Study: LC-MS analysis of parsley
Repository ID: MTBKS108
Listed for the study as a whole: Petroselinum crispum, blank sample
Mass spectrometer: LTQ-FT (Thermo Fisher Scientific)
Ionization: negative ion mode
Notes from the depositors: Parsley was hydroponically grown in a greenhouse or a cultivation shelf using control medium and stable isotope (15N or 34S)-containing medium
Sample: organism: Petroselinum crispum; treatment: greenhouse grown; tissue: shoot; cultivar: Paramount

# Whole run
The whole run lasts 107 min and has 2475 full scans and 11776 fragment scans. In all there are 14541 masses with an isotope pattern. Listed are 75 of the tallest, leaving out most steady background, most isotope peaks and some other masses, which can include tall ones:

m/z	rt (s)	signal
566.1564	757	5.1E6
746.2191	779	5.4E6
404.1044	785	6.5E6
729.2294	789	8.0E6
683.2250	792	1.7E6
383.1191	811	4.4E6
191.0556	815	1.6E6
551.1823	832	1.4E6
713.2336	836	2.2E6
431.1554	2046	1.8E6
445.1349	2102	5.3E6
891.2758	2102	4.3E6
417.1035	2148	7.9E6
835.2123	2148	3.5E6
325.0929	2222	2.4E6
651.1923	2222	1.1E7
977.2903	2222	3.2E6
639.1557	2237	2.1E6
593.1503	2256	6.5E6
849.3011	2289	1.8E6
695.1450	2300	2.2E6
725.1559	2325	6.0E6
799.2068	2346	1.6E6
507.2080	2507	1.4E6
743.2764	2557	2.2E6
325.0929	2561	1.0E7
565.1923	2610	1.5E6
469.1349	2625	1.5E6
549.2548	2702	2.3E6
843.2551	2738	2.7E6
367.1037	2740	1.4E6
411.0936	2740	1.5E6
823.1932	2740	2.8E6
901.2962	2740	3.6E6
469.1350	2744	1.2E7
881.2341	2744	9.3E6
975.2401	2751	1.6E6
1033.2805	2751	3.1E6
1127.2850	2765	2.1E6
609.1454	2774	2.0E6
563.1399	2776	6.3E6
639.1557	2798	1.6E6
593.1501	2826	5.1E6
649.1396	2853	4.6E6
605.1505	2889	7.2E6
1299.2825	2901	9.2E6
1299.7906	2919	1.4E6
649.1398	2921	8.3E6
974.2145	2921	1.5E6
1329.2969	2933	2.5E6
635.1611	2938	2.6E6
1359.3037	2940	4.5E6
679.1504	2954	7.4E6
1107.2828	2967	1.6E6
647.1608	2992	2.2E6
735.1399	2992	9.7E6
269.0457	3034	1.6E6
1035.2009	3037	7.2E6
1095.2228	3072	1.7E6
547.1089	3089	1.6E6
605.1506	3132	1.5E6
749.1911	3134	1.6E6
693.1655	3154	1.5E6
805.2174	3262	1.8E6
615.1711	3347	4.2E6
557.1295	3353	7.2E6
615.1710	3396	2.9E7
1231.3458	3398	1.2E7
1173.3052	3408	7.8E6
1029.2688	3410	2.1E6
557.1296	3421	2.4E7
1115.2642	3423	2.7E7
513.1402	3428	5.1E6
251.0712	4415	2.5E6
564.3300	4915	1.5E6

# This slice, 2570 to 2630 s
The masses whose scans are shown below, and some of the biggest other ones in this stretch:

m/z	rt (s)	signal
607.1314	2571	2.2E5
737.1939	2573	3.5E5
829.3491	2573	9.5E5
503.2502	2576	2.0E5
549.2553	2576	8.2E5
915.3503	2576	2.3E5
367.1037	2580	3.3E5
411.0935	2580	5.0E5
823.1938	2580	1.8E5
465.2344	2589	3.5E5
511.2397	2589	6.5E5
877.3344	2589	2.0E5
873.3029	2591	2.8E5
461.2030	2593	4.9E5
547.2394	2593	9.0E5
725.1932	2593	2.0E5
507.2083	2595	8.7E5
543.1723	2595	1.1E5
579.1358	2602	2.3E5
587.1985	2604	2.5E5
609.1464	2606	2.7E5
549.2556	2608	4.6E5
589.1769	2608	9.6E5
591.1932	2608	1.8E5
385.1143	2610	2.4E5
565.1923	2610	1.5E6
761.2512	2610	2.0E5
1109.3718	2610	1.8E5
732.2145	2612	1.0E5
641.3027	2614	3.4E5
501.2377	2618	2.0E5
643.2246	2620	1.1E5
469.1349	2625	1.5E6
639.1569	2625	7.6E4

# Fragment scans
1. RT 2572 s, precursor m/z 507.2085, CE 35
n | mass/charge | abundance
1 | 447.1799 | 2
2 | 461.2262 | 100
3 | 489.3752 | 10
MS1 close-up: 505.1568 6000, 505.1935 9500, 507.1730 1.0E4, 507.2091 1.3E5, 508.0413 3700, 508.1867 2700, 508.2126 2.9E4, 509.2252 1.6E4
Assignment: Tentative composition C22H35O13-. This scan alone may not settle the call. Much of the strong signal is not assigned to this ion.

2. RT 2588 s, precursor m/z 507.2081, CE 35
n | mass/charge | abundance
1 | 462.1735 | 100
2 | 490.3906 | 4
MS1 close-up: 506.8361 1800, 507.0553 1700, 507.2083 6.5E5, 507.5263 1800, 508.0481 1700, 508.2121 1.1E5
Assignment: The ion is C22H35O13-. This scan alone may not settle the call. Estimated probability 0.94.
Peaks:
462.1735: C20H30O12-•

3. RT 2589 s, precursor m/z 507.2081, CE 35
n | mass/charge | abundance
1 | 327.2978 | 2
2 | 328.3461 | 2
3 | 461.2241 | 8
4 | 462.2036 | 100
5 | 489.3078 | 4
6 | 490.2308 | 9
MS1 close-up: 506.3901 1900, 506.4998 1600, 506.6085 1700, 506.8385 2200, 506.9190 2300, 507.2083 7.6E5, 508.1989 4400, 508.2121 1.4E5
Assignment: The ion is C22H35O13-. This scan alone may not settle the call. Much of the strong signal is not assigned to this ion.

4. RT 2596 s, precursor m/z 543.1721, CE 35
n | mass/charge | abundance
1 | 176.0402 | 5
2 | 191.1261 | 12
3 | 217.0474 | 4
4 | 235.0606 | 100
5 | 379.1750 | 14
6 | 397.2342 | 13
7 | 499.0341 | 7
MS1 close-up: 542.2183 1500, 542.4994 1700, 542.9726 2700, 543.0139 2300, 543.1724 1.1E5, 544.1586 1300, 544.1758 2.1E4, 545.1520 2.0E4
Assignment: Tentative composition C24H31O14-. Estimated probability 0.60.
Peaks:
379.1750: C20H27O7-
235.0606: C12H11O5-

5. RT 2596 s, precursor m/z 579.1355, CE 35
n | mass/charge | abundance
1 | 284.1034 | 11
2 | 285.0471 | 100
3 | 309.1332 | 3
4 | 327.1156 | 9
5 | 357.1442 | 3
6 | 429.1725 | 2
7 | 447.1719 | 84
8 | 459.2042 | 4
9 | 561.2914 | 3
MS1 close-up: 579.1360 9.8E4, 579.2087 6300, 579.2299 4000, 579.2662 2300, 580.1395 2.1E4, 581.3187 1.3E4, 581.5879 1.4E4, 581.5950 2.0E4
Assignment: Tentative composition C26H27O15-. Another ion of the same compound would help confirm this. Estimated probability 0.55.
Peaks:
285.0471: C8H13O11-

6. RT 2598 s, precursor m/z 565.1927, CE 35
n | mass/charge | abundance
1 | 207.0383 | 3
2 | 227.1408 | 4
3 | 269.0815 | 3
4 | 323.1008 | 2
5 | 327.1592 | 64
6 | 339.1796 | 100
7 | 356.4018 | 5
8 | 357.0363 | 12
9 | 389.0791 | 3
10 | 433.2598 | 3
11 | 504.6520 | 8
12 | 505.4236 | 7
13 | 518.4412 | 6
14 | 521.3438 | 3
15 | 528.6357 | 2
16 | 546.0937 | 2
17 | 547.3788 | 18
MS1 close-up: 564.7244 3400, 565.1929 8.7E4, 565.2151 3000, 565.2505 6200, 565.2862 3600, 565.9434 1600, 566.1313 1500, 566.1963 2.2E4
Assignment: Tentative composition C27H33O13-.

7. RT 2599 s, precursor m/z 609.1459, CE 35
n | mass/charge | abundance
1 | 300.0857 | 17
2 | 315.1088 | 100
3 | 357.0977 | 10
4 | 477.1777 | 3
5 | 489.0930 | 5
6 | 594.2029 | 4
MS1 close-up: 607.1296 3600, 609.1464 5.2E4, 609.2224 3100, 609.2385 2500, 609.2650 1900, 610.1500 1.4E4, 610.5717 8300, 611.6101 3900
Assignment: Tentative composition C27H29O16-. Estimated probability 0.63.
Peaks:
357.0977: C19H17O7-
315.1088: C14H19O8-
300.0857: C13H16O8-•
Possible structures for C27H30O16 [M-H]- (probability):
RUTIN, CC1OC(OCC2OC(Oc3c(-c4ccc(O)c(O)c4)oc4cc(O)cc(O)c4c3=O)C(O)C(O)C2O)C(O)C(O)C1O (0.13)
Cyanidin-3,5-di-O-glucoside, [O-]c1cc(-c2[o+]c3cc(O)cc(OC4OC(CO)C(O)C(O)C4O)c3cc2OC2OC(CO)C(O)C(O)C2O)ccc1O (0.03)
none of these (0.84)

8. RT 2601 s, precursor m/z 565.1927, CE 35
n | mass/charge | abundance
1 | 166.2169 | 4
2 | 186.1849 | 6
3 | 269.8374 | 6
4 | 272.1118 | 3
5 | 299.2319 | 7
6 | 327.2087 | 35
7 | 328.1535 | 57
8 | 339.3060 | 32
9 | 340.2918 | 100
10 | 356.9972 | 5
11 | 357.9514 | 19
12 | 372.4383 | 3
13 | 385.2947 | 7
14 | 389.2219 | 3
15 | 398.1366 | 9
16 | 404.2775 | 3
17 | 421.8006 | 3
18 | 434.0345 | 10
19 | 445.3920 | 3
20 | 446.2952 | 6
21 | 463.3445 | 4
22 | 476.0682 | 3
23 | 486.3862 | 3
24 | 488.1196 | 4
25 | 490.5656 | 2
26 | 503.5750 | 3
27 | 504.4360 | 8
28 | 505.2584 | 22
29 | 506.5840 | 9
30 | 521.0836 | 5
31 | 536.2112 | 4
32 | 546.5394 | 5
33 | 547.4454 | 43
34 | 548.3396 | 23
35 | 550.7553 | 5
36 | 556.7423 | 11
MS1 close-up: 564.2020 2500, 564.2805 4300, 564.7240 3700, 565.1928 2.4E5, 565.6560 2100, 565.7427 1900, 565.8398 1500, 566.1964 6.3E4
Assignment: Tentative composition C27H33O13-. Much of the strong signal is not assigned to this ion.

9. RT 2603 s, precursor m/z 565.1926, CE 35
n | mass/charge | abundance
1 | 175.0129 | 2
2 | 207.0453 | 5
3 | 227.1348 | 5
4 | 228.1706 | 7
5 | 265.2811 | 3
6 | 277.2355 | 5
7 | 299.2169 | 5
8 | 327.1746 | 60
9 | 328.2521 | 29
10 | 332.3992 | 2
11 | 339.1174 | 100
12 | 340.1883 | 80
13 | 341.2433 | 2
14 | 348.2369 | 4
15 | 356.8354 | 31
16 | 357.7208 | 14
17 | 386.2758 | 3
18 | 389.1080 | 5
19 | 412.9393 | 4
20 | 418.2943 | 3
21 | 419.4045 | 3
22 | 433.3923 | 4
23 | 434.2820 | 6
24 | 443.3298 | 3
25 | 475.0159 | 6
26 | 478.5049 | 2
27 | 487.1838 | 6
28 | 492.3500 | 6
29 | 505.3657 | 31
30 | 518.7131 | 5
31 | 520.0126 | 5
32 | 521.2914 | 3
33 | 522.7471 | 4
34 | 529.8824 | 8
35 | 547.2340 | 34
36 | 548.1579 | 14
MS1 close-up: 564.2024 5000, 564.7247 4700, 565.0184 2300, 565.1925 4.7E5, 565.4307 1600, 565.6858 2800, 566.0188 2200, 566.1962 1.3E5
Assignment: Tentative composition C27H33O13-.

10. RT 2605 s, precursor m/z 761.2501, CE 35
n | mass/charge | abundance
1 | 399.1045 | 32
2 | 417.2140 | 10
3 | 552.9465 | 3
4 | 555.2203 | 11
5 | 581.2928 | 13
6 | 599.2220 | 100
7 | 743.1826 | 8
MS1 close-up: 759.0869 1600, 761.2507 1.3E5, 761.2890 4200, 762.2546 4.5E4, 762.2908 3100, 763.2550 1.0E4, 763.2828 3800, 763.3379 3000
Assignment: Tentative composition C33H45O20-. This scan alone may not settle the call. Estimated probability 0.77.
Peaks:
599.2220: C24H39O17-
417.2140: C20H33O9-
399.1045: C28H15O3-

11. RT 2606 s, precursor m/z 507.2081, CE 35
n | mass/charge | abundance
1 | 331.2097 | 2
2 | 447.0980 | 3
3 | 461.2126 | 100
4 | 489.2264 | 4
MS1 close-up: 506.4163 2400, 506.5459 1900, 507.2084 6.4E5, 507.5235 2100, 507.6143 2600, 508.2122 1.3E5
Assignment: Tentative composition C22H35O13-. This scan alone may not settle the call. Much of the strong signal is not assigned to this ion.

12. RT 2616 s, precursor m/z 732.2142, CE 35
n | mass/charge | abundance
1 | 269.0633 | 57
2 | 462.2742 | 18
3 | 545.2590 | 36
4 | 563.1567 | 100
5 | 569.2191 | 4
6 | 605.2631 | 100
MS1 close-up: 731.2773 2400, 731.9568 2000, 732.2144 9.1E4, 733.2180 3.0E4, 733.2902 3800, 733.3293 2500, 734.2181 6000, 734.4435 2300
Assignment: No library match. Ranked ion formulas (unconfirmed): C26H44N3O17P2-, score 0.44.

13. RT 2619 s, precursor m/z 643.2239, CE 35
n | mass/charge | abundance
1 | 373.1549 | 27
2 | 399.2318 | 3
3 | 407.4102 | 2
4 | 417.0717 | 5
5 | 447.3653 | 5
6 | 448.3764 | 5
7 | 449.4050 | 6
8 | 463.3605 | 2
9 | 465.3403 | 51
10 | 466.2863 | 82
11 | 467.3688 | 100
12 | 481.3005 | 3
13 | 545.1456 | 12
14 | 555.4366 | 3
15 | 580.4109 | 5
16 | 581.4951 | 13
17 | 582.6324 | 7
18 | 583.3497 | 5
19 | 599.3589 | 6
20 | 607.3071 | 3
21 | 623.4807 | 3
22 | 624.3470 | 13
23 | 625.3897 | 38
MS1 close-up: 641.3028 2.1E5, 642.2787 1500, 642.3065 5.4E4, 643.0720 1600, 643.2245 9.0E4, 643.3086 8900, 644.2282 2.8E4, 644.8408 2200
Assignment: Tentative composition C29H39O16-. Much of the strong signal is not assigned to this ion.

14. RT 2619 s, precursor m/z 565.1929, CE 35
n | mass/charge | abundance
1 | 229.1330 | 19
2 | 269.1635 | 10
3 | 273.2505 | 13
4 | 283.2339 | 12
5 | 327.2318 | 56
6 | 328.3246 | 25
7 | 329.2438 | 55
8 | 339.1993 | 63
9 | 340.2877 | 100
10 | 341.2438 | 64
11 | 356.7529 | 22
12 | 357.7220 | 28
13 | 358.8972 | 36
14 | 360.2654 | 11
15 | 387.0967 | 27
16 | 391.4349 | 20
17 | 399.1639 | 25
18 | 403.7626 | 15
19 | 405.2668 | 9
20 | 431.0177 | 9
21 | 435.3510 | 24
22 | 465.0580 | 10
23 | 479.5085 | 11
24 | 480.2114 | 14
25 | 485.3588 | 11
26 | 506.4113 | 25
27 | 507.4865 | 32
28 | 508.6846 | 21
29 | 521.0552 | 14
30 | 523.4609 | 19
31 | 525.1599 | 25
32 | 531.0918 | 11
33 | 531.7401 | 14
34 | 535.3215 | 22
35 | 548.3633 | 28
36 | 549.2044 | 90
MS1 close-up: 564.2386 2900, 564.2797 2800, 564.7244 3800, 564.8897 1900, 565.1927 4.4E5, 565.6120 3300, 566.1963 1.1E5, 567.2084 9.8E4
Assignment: Tentative composition C27H33O13-. Much of the strong signal is not assigned to this ion.

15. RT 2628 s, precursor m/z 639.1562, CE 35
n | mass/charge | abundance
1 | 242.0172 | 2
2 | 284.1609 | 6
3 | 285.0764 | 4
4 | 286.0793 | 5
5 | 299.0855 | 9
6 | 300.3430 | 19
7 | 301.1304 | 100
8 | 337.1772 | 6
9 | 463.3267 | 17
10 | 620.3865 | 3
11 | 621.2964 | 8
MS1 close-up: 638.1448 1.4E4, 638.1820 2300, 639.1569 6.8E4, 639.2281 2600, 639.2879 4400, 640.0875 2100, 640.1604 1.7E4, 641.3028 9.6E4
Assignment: Tentative composition C28H31O17-. Estimated probability 0.68.
Peaks:
301.1304: C14H21O7-
285.0764: C16H13O5-

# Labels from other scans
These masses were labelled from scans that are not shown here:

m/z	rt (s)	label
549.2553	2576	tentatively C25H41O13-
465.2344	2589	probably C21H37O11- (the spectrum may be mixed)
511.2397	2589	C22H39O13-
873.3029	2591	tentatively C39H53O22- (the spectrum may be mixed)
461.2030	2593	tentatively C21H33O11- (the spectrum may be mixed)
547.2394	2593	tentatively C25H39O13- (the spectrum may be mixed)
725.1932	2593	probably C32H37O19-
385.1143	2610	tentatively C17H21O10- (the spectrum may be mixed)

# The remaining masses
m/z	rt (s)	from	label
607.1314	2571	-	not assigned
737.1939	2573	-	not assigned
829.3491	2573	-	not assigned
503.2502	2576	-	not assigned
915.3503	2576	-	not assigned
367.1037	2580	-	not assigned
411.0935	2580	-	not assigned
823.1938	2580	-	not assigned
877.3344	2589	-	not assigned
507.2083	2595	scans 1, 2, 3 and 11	tentatively C22H35O13- (the spectrum may be mixed)
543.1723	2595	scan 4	tentatively C24H31O14-
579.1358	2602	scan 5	tentatively C26H27O15-
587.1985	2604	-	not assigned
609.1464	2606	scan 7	tentatively C27H29O16-
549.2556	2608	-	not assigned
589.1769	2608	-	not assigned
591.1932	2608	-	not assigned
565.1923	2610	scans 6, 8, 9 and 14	tentatively C27H33O13-
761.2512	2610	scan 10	tentatively C33H45O20-
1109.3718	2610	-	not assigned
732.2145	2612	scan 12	not assigned
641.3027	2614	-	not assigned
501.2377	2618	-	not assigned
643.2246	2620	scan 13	tentatively C29H39O16- (the spectrum may be mixed)
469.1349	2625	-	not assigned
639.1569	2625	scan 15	tentatively C28H31O17-